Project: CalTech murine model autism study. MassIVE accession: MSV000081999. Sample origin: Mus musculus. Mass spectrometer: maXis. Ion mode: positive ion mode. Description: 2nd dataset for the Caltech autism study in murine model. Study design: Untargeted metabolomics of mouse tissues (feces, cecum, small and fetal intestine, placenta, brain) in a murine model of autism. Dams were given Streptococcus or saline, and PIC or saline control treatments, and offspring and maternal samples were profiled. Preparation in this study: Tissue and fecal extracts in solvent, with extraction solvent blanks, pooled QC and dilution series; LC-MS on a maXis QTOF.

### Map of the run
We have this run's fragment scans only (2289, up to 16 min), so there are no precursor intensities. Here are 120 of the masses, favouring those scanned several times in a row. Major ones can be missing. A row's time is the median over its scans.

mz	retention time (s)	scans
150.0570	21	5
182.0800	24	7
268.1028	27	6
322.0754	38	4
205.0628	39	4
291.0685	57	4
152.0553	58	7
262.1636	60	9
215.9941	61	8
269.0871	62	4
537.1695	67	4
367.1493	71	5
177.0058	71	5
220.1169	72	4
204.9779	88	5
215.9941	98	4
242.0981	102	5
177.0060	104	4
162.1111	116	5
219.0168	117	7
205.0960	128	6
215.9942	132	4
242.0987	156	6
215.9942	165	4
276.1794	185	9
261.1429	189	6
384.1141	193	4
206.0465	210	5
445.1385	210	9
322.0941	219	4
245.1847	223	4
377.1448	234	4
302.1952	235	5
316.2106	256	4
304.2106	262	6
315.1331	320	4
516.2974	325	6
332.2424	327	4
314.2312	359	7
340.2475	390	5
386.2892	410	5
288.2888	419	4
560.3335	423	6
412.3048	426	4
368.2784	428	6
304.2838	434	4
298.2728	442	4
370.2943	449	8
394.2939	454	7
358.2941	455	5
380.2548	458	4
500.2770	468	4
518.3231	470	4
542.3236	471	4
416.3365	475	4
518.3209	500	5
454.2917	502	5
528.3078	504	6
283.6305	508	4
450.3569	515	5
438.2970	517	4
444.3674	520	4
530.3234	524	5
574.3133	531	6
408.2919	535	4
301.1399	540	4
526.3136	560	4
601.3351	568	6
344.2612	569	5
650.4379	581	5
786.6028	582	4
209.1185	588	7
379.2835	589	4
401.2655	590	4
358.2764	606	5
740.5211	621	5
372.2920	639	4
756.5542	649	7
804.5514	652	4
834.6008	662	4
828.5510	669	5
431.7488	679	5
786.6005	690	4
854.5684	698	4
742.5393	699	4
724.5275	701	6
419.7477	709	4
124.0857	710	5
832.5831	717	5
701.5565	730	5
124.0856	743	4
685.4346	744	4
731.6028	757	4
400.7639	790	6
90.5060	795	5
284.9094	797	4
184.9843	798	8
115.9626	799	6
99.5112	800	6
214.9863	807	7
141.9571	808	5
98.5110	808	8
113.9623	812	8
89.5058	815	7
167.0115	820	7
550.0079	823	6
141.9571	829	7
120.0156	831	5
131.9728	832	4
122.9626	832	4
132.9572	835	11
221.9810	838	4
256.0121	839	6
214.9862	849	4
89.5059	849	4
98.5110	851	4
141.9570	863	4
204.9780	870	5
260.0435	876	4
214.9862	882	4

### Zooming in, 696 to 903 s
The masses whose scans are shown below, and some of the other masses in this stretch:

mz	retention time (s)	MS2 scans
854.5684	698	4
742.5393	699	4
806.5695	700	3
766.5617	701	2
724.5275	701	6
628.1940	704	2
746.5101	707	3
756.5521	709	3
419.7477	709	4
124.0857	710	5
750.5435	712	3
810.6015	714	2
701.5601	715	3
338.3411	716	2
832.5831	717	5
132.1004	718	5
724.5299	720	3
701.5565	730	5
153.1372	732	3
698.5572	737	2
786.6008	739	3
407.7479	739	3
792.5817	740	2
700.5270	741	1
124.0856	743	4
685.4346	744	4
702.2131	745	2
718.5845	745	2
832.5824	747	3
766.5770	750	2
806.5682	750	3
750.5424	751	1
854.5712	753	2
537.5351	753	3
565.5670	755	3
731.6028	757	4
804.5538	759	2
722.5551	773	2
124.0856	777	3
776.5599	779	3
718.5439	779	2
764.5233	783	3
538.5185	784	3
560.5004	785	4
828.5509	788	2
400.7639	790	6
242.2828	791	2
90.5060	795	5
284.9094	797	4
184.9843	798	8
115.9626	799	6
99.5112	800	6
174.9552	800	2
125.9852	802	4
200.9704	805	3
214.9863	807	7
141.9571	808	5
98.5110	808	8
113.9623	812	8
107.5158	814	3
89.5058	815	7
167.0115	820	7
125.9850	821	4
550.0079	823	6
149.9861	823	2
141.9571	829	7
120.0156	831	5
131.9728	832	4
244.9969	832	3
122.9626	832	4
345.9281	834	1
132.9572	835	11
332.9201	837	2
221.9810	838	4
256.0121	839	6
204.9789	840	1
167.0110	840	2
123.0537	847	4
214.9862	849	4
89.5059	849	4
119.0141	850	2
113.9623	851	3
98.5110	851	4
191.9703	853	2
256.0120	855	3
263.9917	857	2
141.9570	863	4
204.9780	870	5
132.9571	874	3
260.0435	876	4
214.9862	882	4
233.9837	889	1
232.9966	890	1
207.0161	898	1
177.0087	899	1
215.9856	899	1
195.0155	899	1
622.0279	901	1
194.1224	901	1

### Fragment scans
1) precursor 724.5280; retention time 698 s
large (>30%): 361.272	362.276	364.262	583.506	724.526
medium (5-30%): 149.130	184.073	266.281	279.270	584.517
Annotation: Composition C41H75NO7P+; not identified further. (p = 0.99). Likely class: Glycerophospholipids.
Assigned peaks:
184.073 C5H15NO4P+
266.281 C18H36N+
361.272 C23H37O3+
364.262 C25H34NO+
583.506 C39H67O3+
724.526 C41H75NO7P+ (precursor)

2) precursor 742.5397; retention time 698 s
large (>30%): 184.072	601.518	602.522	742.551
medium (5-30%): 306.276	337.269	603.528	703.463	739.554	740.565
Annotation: Composition C41H77NO8P+; not identified further. (p = 0.99).
Assigned peaks:
184.072 C5H15NO4P+
306.276 C20H36NO+
601.518 C39H69O4+
603.528 C39H71O4+

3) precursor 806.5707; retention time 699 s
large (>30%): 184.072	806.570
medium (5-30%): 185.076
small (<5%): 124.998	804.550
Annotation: Ion C46H81NO8P+, likely [M+H]+ of C46H80NO8P; structure open. (p = 0.93). Likely class: Glycerophospholipids.
Assigned peaks:
124.998 C2H6O4P+
184.072 C5H15NO4P+
806.570 C46H81NO8P+ (precursor)

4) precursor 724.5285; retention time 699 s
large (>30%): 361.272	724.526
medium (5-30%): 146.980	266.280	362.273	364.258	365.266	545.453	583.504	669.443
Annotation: Ion C41H75NO7P+, likely [M+H]+ of C41H74NO7P; structure open. (p = 0.97). Likely class: Glycerophospholipids.
Assigned peaks:
361.272 C23H37O3+
364.258 C18H39NO4P+
365.266 C22H37O4+
545.453 C35H61O4+
583.504 C39H67O3+
724.526 C41H75NO7P+ (precursor)

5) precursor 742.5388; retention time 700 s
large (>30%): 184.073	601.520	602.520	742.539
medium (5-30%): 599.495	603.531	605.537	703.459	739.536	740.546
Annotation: Composition C41H77NO8P+; not identified further.

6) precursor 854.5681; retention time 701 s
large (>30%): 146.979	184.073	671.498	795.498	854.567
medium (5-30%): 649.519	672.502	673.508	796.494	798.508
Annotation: Composition C48H82NNaO8P+; not identified further. (p = 0.97). Likely class: Glycerophospholipids.
Assigned peaks:
796.494 C45H74NaO8P+•
798.508 C45H76NaO8P+•
854.567 C48H82NNaO8P+ (precursor)

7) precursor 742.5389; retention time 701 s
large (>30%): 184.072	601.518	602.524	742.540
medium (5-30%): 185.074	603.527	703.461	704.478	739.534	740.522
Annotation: Composition C41H77NO8P+; not identified further. (p = 0.99). Likely class: Glycerophospholipids.
Assigned peaks:
184.072 C5H15NO4P+
601.518 C39H69O4+
742.540 C41H77NO8P+ (precursor)

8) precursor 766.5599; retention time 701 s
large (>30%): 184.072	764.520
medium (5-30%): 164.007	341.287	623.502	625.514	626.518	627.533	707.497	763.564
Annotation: Ion formula probably C40H81NO10P+. (p = 0.55).
Assigned peaks:
184.072 C5H15NO4P+
625.514 C34H74O7P+

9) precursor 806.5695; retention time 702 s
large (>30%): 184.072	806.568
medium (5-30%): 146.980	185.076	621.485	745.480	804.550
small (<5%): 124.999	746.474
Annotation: Ion C46H81NO8P+, likely [M+H]+ of C46H80NO8P; structure open. (p = 0.94). Likely class: Glycerophospholipids.
Assigned peaks:
184.072 C5H15NO4P+
806.568 C46H81NO8P+ (precursor)

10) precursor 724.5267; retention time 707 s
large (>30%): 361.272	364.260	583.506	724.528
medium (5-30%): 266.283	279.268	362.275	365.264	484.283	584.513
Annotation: Tentatively the lipid PE O-36:5 (C41H74NO7P, [M+H]+). (p = 0.56).
Assigned peaks:
266.283 C18H36N+
279.268 C19H35O+
361.272 C23H37O3+
583.506 C39H67O3+
584.513 C35H71NO3P+
724.528 C41H75NO7P+ (precursor)

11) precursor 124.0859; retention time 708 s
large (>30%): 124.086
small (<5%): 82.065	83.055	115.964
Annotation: Composition C6H10N3+; not identified further. A better scan would help confirm this.

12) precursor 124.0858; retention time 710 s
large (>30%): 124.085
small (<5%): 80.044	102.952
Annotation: Composition C6H10N3+; not identified further. A better scan would help confirm this.

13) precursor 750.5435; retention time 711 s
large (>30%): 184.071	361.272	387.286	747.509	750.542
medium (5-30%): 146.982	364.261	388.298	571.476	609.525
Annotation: Composition C43H77NO7P+; not identified further. (p = 0.92).
Assigned peaks:
361.272 C23H37O3+
387.286 C25H39O3+
388.298 C28H38N+
750.542 C43H77NO7P+ (precursor)

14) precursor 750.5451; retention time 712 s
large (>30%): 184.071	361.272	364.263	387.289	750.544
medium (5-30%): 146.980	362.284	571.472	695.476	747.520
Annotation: Ion formula probably C43H77NO7P+. (p = 0.80). Likely class: Glycerophospholipids.
Assigned peaks:
361.272 C23H37O3+
364.263 C25H34NO+
750.544 C43H77NO7P+ (precursor)

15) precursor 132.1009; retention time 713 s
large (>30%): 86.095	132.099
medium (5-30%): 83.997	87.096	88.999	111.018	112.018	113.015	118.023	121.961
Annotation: Mass differences fit CH2O2 to 86.095. By mass alone: 86.095 C5H12N+. Ranked ion formulas (unconfirmed): C6H14NO2+, score 0.22. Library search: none.

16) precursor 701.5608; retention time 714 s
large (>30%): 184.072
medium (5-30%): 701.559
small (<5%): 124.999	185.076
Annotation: Fragments are those of a sphingomyelin. Mass fits SM 34:2;O2, C39H77N2O6P, as [M+H]+.
Assigned peaks:
124.999 C2H6O4P+
184.072 C5H15NO4P+
701.559 C39H78N2O6P+ (precursor)

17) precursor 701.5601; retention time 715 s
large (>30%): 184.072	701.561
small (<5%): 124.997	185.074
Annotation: Lipid SM 34:2;O2 (C39H77N2O6P, [M+H]+); chains and positions are not fixed. (p = 0.99).
Assigned peaks:
184.072 C5H15NO4P+
701.561 C39H78N2O6P+ (precursor)

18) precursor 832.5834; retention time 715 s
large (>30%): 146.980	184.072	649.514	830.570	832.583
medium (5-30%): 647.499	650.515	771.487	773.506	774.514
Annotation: Ion C48H83NO8P+, likely [M+H]+ of C48H82NO8P; structure open. (p = 0.87). Likely class: Glycerophospholipids. A better scan would help confirm this.
Assigned peaks:
184.072 C5H15NO4P+
773.506 C45H74O8P+ (loss of C3H9N)
774.514 C45H75O8P+•
832.583 C48H83NO8P+ (precursor)

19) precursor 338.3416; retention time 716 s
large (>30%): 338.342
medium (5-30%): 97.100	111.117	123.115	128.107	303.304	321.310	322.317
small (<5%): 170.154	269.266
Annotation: Ion formula probably C22H44NO+.

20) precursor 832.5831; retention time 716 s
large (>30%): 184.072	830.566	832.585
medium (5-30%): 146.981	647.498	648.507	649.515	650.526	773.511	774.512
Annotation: Ion C48H83NO8P+, likely [M+H]+ of C48H82NO8P; structure open. (p = 0.87). Likely class: Glycerophospholipids. A better scan would help confirm this.
Assigned peaks:
184.072 C5H15NO4P+
773.511 C45H74O8P+ (loss of C3H9N)
832.585 C48H83NO8P+ (precursor)

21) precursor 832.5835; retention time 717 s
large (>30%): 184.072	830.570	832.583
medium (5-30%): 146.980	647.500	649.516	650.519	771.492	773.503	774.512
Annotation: Ion C48H83NO8P+, likely [M+H]+ of C48H82NO8P; structure open. (p = 0.87). Likely class: Glycerophospholipids. A better scan would help confirm this.
Assigned peaks:
184.072 C5H15NO4P+
773.503 C45H74O8P+ (loss of C3H9N)
774.512 C45H75O8P+•
832.583 C48H83NO8P+ (precursor)

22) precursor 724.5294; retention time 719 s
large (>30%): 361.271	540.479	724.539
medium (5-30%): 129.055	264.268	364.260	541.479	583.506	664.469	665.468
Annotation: Mass differences fit C2H8NO4P to 583.506. By mass alone: 129.055 C6H9O3+. No formula scored well. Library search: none.

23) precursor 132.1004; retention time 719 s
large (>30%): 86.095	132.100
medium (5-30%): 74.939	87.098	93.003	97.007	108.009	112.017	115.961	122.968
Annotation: Mass differences fit CH2O2 to 86.095. By mass alone: 86.095 C5H12N+. No formula scored well. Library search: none.

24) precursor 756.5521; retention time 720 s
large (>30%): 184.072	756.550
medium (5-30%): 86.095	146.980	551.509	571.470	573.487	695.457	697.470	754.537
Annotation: Ion C42H79NO8P+, likely [M+H]+ of C42H78NO8P; structure open. (p = 0.87). Likely class: Glycerophospholipids.
Assigned peaks:
86.095 C5H12N+
184.072 C5H15NO4P+
571.470 C37H63O4+
756.550 C42H79NO8P+ (precursor)

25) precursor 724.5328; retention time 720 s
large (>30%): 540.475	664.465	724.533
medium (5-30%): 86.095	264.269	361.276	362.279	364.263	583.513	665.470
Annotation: Mass differences fit C2H8NO4P to 583.513. By mass alone: 86.095 C5H12N+. No formula scored well. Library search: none.

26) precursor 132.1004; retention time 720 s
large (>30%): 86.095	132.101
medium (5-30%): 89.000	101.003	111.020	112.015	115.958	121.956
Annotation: Mass differences fit CH2O2 to 86.095. By mass alone: 86.095 C5H12N+. No formula scored well. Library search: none.

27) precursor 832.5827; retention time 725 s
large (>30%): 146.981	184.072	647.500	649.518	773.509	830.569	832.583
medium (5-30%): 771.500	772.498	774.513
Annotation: Composition C48H83NO8P+; not identified further. (p = 0.94). Likely class: Glycerophospholipids. A better scan would help confirm this.
Assigned peaks:
184.072 C5H15NO4P+
772.498 C45H73O8P+•
773.509 C45H74O8P+ (loss of C3H9N)
832.583 C48H83NO8P+ (precursor)

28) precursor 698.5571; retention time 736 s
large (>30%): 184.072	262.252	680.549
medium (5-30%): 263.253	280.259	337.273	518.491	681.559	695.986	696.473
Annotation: Mass differences fit C6H12O6 to 518.491. No formula scored well. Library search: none.

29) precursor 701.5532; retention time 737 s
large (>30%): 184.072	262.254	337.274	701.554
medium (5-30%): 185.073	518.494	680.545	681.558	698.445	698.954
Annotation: Tentatively the lipid SM 34:2;O2 (C39H77N2O6P, [M+H]+). (p = 0.52).
Assigned peaks:
184.072 C5H15NO4P+
701.554 C39H78N2O6P+ (precursor)

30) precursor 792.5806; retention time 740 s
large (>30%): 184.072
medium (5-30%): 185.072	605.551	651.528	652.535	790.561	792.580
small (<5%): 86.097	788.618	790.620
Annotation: Ion formula probably C46H81NO7P+. What was isolated is the M+2 isotope of that ion. (p = 0.52)

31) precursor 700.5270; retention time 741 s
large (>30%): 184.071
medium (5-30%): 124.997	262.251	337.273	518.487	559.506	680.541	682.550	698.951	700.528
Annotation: Ion formula probably C39H75NO7P+. (p = 0.66). Likely class: Glycerophospholipids.
Assigned peaks:
184.071 C5H15NO4P+
262.251 C18H32N+
337.273 C21H37O3+
518.487 C34H64NO2+
559.506 C37H67O3+
700.528 C39H75NO7P+ (precursor)

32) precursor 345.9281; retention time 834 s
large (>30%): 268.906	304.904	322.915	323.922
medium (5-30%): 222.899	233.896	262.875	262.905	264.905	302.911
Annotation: Likely inorganic or metal-containing ion. (p = 0.65)

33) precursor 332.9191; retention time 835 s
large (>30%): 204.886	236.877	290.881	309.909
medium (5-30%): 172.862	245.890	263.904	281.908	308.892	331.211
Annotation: Likely inorganic or metal-containing ion. (p = 0.65)

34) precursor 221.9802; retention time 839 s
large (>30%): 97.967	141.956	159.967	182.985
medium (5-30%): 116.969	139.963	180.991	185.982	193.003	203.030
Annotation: Likely inorganic or metal-containing ion. (p = 0.65)

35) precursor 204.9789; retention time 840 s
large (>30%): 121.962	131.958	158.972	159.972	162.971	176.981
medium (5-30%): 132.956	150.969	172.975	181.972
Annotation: Likely inorganic or metal-containing ion. (p = 0.65)

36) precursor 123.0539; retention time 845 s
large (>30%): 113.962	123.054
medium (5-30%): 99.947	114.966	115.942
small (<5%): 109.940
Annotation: Likely inorganic or metal-containing ion. (p = 0.80)

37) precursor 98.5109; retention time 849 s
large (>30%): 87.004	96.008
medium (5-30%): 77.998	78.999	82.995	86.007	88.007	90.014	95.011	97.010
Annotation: No formula scored well. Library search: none.

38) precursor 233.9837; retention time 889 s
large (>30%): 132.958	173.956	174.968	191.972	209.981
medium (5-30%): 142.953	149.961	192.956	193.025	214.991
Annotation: Likely inorganic or metal-containing ion. (p = 0.65)

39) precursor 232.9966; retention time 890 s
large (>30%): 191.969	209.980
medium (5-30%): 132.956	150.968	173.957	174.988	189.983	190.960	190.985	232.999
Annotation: Likely inorganic or metal-containing ion. (p = 0.65)

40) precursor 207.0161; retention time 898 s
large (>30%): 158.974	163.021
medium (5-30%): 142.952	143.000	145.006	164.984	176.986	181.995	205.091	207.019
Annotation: Likely inorganic or metal-containing ion. (p = 0.65)

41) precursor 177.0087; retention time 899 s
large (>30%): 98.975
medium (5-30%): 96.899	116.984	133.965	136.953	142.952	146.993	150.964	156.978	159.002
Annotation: Likely inorganic or metal-containing ion. (p = 0.65)

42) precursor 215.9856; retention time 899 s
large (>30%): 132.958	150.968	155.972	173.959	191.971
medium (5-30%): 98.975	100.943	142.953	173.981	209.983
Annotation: Likely inorganic or metal-containing ion. (p = 0.80)

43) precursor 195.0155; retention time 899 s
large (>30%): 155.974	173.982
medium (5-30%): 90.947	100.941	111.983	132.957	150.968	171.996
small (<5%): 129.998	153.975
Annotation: Likely inorganic or metal-containing ion. (p = 0.80)

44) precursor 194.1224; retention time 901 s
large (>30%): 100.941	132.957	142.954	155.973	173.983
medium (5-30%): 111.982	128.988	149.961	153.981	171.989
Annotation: No formula scored well. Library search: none.

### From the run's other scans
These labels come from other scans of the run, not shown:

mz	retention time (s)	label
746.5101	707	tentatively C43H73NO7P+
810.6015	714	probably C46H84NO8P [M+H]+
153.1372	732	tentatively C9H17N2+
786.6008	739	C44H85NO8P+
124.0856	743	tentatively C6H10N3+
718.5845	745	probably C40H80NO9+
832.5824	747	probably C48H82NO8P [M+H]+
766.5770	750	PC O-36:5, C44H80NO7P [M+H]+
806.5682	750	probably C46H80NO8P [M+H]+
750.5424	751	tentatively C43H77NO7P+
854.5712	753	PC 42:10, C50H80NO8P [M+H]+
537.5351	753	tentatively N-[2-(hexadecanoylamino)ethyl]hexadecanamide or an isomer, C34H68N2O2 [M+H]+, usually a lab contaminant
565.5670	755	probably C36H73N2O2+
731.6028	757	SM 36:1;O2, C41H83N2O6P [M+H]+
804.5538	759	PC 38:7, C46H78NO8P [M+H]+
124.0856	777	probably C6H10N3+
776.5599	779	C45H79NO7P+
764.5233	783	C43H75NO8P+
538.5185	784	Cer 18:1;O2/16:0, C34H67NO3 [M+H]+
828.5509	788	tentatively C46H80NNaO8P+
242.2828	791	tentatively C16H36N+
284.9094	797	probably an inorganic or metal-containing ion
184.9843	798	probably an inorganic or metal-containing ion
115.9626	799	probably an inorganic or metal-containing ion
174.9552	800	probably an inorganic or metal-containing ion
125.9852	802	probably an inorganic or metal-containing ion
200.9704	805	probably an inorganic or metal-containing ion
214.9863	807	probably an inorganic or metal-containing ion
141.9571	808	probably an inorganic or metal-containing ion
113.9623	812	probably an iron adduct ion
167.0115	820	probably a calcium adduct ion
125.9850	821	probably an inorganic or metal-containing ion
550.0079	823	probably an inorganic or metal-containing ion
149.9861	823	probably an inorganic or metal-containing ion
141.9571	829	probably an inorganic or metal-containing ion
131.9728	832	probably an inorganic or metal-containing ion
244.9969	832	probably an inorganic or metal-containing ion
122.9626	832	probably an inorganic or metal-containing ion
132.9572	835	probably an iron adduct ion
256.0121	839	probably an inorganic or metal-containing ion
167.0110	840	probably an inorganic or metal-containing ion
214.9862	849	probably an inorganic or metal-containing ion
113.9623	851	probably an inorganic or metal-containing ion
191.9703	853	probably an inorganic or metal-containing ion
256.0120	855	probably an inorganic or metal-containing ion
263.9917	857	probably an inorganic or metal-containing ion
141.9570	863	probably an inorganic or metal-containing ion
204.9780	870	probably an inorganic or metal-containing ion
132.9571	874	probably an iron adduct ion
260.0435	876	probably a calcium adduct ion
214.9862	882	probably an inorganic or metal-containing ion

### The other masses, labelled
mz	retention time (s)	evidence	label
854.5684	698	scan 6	C48H82NNaO8P+
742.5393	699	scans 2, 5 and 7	C41H77NO8P+
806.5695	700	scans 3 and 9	probably C46H80NO8P [M+H]+
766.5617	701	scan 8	tentatively C40H81NO10P+
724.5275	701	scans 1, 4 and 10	tentatively PE O-36:5, C41H74NO7P [M+H]+
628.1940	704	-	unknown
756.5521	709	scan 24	probably C42H78NO8P [M+H]+
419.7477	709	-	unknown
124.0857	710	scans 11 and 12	probably C6H10N3+
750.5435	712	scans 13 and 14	C43H77NO7P+
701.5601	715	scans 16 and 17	SM 34:2;O2, C39H77N2O6P [M+H]+
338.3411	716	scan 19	tentatively C22H44NO+
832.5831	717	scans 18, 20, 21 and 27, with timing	probably C48H82NO8P [M+H]+, though it may just be [M+Na]+ of the molecule that gives 810.6015 (C46H84NO8P)
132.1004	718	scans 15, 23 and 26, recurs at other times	unknown (perhaps background, or a peak's tail)
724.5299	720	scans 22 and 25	unknown
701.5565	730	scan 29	tentatively SM 34:2;O2, C39H77N2O6P [M+H]+
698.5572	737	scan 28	unknown
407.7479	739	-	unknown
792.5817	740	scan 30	perhaps an isotope peak of C46H81NO7P+
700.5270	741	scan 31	tentatively C39H75NO7P+
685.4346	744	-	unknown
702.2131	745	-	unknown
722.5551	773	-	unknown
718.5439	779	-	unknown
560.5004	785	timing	probably [M+Na]+ of the molecule that gives 538.5185 (Cer 18:1;O2/16:0)
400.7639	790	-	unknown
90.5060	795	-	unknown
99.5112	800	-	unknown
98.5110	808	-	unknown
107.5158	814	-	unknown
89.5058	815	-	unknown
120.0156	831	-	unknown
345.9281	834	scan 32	probably an inorganic or metal-containing ion
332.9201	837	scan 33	probably an inorganic or metal-containing ion
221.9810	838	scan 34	probably an inorganic or metal-containing ion
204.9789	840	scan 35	probably an inorganic or metal-containing ion
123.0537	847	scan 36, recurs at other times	probably an inorganic or metal-containing ion (perhaps background, or a peak's tail)
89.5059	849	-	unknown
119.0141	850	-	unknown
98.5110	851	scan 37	unknown
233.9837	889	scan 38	probably an inorganic or metal-containing ion
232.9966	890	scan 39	probably an inorganic or metal-containing ion
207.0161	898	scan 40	probably an inorganic or metal-containing ion
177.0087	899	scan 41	probably an inorganic or metal-containing ion
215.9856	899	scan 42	probably an inorganic or metal-containing ion
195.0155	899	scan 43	probably an inorganic or metal-containing ion
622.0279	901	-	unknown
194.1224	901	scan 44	unknown

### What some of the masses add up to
- At 784 s, 2 masses probably come from one molecule, Cer 18:1;O2/16:0 (C34H67NO3): 538.5185 [M+H]+ and 560.5004 [M+Na]+.